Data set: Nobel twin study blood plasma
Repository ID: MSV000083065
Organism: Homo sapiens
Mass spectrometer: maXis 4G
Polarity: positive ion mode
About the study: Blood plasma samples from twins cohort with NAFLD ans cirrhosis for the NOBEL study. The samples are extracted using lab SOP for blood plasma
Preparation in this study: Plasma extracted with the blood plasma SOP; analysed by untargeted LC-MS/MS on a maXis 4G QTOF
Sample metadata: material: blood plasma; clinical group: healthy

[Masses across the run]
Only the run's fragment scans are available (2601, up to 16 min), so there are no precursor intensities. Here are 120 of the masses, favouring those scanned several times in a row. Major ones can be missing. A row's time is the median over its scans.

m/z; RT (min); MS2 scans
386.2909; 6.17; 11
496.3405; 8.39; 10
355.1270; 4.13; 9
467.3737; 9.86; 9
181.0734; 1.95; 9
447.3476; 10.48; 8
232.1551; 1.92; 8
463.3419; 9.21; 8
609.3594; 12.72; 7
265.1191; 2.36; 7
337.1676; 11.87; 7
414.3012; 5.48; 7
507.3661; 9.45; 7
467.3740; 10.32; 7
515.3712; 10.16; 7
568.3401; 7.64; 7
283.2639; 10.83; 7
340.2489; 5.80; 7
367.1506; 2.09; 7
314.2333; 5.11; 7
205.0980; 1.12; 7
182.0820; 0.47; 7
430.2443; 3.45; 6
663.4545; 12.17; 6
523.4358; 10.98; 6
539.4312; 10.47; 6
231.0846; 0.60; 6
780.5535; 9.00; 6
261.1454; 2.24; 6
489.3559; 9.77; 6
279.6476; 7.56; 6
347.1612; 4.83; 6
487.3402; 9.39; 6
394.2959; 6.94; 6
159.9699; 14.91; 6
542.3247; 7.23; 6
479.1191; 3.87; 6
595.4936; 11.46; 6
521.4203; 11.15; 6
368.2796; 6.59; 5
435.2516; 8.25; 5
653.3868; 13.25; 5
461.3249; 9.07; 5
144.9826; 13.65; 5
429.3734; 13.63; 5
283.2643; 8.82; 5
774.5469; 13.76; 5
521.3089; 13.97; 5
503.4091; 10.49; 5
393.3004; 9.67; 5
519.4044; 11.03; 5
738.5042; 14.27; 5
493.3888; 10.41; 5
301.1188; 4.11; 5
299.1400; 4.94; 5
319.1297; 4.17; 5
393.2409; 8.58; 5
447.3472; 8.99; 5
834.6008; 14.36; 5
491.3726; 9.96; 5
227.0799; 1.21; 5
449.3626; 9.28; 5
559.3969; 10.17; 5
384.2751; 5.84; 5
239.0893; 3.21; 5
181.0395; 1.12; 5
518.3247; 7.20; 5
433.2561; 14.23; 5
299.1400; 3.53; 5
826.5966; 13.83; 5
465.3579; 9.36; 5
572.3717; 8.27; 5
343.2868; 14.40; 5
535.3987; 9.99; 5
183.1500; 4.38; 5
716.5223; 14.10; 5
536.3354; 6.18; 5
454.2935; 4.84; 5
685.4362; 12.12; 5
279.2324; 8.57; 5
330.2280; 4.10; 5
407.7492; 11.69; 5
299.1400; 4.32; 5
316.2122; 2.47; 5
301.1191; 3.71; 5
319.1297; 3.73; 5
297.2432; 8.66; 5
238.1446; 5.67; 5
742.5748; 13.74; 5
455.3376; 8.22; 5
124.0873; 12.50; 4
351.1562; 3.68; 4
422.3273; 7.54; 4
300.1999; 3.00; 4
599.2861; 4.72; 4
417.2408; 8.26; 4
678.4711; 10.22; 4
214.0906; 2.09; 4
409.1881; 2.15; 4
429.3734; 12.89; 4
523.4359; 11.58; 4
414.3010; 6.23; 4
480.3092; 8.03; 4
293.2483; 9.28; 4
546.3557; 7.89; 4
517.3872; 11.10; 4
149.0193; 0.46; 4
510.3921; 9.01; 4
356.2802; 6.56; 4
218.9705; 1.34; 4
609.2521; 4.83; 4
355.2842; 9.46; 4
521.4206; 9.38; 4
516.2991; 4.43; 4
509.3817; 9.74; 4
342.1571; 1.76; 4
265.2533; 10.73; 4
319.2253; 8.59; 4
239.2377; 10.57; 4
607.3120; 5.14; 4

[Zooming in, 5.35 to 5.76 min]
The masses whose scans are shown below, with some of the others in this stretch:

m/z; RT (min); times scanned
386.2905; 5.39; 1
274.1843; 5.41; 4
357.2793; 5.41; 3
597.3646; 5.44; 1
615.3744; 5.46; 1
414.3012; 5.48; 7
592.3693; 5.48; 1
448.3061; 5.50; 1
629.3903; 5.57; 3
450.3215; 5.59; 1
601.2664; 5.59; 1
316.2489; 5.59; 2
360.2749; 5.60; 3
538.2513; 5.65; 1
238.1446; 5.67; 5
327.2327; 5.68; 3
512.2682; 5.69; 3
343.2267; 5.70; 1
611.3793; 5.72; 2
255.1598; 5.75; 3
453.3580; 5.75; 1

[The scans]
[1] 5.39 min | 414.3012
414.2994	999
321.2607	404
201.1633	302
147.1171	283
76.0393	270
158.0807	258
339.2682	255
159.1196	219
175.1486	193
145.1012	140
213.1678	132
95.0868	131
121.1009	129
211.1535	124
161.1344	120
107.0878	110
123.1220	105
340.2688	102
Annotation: Composition C26H40NO3+; not identified further. This scan alone may not settle the call.

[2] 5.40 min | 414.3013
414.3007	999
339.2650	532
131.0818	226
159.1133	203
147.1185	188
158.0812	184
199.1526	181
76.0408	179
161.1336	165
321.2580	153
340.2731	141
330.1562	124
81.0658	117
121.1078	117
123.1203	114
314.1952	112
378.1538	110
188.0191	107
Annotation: Composition C26H40NO3+; not identified further.

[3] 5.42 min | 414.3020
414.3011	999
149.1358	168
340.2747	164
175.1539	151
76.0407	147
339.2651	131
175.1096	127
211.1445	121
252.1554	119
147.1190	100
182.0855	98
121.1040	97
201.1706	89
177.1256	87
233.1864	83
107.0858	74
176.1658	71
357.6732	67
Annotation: Composition C26H40NO3+; not identified further.

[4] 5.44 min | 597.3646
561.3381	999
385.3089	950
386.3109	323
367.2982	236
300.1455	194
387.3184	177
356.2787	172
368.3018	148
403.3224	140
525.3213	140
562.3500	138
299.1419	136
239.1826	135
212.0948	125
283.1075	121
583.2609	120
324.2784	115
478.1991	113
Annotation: Tentative composition C32H53O10+. Another ion of the same compound would help confirm this.

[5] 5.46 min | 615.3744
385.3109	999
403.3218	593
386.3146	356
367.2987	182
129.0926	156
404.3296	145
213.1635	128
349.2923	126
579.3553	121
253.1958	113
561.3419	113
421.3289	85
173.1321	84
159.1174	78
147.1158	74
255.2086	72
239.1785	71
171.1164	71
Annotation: Ion C32H55O11+, likely [M+H]+ of C32H54O11; structure open. Likely class: Steroids and steroid derivatives.
Annotated peaks:
- 579.3553 C32H51O9+ (loss of 2 H2O)
- 561.3419 C32H49O8+ (loss of 3 H2O)
- 404.3296 C26H44O3+•
- 403.3218 C26H43O3+
- 385.3109 C26H41O2+
- 253.1958 C19H25+
- 213.1635 C16H21+
- 159.1174 C12H15+

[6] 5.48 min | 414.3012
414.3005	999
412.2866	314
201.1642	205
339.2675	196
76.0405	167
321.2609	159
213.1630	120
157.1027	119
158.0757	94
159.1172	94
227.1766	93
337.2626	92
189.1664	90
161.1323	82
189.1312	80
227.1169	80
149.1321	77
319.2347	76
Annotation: Tentative composition C26H40NO3+.

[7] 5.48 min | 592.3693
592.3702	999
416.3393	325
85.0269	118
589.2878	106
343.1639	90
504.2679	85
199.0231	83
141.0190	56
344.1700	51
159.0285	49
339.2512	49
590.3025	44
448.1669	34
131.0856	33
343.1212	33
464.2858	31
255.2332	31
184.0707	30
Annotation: Tentative composition C29H54NO11+. This spectrum alone may not be enough to confirm it.
Annotated peaks:
- 592.3702 precursor
- 464.2858 C22H42NO9+ (loss of C7H12O2)
- 416.3393 C23H46NO5+ (loss of C6H8O6)
- 344.1700 C16H26NO7+
- 343.1639 C16H25NO7+•
- 255.2332 C16H31O2+
- 159.0285 C6H7O5+
- 141.0190 C6H5O4+
- 131.0856 C10H11+

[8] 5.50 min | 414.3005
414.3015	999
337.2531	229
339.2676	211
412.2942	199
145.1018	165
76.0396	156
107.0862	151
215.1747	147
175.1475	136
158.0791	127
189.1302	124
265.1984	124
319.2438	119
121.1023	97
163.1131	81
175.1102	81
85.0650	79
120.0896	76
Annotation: Tentative composition C26H40NO3+.

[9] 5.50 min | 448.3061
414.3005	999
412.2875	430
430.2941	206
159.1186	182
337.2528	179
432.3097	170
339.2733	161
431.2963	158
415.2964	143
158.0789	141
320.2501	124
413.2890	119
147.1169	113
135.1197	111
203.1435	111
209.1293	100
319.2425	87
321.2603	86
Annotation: Composition C26H42NO5+; not identified further. This scan alone may not settle the call.

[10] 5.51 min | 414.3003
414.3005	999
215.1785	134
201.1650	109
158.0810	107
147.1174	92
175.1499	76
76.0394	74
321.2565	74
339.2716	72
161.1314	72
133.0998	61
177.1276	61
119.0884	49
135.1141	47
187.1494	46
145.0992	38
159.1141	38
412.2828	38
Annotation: Composition C26H40NO3+; not identified further.

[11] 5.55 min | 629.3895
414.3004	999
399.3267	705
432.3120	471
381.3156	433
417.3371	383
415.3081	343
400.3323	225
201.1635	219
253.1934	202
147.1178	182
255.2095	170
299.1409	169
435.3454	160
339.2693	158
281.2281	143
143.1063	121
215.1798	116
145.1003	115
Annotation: Ion C33H57O11+, likely [M+H]+ of C33H56O11; structure open. Likely class: Steroids and steroid derivatives.
Annotated peaks:
- 417.3371 C27H45O3+
- 415.3081 C23H43O6+
- 399.3267 C27H43O2+
- 339.2693 C24H35O+
- 281.2281 C21H29+
- 215.1798 C16H23+
- 201.1635 C15H21+
- 147.1178 C11H15+
- 143.1063 C8H15O2+

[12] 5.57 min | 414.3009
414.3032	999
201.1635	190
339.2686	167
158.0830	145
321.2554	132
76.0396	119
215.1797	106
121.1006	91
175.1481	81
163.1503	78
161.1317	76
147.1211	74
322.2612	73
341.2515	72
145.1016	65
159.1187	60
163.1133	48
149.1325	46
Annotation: Composition C26H40NO3+; not identified further. May be an in-source fragment.

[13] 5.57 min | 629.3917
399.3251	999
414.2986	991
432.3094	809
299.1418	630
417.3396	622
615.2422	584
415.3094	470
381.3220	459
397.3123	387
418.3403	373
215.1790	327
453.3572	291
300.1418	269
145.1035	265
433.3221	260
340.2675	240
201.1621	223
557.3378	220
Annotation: Tentative composition C33H57O11+.

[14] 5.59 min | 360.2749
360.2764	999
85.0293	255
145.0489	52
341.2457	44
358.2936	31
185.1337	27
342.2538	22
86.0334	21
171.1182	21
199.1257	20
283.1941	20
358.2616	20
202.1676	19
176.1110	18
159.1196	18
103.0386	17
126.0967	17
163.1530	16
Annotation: Tentative composition C19H38NO5+.
Annotated peaks:
- 360.2764 precursor
- 185.1337 C14H17+
- 171.1182 C13H15+
- 103.0386 C4H7O3+
- 85.0293 C4H5O2+

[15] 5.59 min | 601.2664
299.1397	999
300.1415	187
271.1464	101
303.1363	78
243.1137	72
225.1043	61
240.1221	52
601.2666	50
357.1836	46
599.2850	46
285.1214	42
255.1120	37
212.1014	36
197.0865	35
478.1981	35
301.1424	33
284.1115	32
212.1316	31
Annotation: Ion C33H37N4O7+, likely [M+H]+ of C33H36N4O7; structure open.
Annotated peaks:
- 601.2666 precursor
- 357.1836 C20H25N2O4+
- 303.1363 C16H19N2O4+
- 299.1397 C17H19N2O3+
- 285.1214 C11H17N4O5+
- 271.1464 C16H19N2O2+
- 243.1137 C14H15N2O2+
- 225.1043 C14H13N2O+

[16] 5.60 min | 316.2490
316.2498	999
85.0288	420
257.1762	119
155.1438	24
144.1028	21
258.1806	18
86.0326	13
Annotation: Level 3: CAR 10:0 | C17H33NO4 | [M+H]+. Branching and the place of the chain on the backbone are not determined.
Annotated peaks:
- 316.2498 precursor
- 257.1762 C14H25O4+ (loss of C3H9N)
- 155.1438 C10H19O+ (loss of C7H15NO3)
- 144.1028 C7H14NO2+ (loss of C10H20O2)
- 85.0288 C4H5O2+

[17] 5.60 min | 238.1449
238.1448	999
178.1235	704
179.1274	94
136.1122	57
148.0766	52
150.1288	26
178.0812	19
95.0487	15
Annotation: Ion C13H20NO3+, likely [M+H]+ of C13H19NO3; structure open.
Annotated peaks:
- 238.1448 precursor
- 178.1235 C11H16NO+ (loss of C2H4O2)
- 148.0766 C9H10NO+ (loss of C4H10O2)
- 136.1122 C9H14N+ (loss of C4H6O3)

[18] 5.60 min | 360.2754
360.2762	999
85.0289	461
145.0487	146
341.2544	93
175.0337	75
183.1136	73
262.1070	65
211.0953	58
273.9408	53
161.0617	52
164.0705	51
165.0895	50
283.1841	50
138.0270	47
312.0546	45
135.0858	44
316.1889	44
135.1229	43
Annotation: Tentative composition C19H38NO5+.

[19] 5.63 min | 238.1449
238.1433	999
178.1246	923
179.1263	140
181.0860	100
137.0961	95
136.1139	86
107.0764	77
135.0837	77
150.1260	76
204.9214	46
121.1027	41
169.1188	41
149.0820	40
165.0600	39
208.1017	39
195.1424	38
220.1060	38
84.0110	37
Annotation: Composition C13H20NO3+; not identified further. This scan alone may not settle the call.

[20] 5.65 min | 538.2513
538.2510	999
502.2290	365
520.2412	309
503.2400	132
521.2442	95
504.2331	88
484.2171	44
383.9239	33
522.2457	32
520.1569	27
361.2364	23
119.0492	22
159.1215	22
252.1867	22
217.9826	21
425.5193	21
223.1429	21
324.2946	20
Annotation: Neutral losses: H2O to 520.2412, 2 H2O to 502.2290. Tentative formulas, best first: C27H35F3N3O5+, score 0.11.

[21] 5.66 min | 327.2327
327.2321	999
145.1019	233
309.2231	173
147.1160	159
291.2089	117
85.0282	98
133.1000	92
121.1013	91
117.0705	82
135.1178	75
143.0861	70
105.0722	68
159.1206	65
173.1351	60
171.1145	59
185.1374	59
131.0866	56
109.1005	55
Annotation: Composition C22H31O2+; not identified further. This scan alone may not settle the call.

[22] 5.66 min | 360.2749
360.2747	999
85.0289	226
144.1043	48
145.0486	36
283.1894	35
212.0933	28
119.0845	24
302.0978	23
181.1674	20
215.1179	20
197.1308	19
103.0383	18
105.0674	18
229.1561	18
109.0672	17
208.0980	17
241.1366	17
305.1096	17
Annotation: Tentative composition C19H38NO5+. This scan alone may not settle the call.
Annotated peaks:
- 360.2747 precursor
- 85.0289 C4H5O2+

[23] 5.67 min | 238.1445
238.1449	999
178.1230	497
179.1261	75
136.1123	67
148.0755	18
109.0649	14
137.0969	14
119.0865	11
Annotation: Ion C13H20NO3+, likely [M+H]+ of C13H19NO3; structure open.
Annotated peaks:
- 238.1449 precursor
- 178.1230 C11H16NO+ (loss of C2H4O2)
- 136.1123 C9H14N+ (loss of C4H6O3)

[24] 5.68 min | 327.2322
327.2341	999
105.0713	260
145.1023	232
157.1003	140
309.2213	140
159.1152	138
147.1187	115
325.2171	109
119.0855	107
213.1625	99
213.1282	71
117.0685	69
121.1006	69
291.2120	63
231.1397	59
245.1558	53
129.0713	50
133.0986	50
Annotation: Composition C22H31O2+; not identified further.

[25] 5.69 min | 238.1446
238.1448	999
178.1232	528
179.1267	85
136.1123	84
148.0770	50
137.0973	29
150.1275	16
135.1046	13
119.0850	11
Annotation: Ion C13H20NO3+, likely [M+H]+ of C13H19NO3; structure open.
Annotated peaks:
- 238.1448 precursor
- 178.1232 C11H16NO+ (loss of C2H4O2)
- 148.0770 C9H10NO+ (loss of C4H10O2)
- 137.0973 C9H13O+ (loss of C4H7NO2)
- 136.1123 C9H14N+ (loss of C4H6O3)

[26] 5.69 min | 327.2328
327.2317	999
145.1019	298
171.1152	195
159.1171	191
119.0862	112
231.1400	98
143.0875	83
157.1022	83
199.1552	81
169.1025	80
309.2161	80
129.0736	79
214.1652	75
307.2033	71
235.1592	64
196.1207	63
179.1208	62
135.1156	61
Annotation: Composition C22H31O2+; not identified further.

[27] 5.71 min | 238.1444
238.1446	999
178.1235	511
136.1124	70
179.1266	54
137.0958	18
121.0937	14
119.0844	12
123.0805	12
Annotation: Ion C13H20NO3+, likely [M+H]+ of C13H19NO3; structure open.
Annotated peaks:
- 238.1446 precursor
- 178.1235 C11H16NO+ (loss of C2H4O2)
- 136.1124 C9H14N+ (loss of C4H6O3)

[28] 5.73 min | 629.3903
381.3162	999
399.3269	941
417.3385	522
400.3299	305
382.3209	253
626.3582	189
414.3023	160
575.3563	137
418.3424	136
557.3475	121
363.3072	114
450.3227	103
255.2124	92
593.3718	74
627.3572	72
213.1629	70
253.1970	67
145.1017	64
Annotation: Ion C33H57O11+, likely [M+H]+ of C33H56O11; structure open.

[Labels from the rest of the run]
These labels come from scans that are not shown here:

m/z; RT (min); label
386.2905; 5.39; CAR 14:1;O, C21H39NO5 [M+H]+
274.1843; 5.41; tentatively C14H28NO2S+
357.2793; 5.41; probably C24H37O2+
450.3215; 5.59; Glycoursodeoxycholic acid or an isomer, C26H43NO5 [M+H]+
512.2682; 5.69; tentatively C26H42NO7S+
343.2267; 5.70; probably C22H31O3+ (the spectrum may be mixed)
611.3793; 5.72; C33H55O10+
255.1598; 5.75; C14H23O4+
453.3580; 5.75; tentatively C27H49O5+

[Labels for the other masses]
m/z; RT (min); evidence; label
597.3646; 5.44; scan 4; tentatively C32H53O10+
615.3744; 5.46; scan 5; probably C32H54O11 [M+H]+
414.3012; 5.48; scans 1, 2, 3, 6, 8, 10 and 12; probably C26H40NO3+
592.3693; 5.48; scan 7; tentatively C29H54NO11+
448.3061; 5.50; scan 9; probably C26H42NO5+
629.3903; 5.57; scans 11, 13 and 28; probably C33H56O11 [M+H]+
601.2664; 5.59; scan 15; probably C33H36N4O7 [M+H]+
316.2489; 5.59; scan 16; CAR 10:0, C17H33NO4 [M+H]+
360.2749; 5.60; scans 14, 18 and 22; tentatively C19H38NO5+
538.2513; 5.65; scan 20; unlabelled
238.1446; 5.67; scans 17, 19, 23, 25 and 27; probably C13H19NO3 [M+H]+
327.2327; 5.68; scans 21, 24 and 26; probably C22H31O2+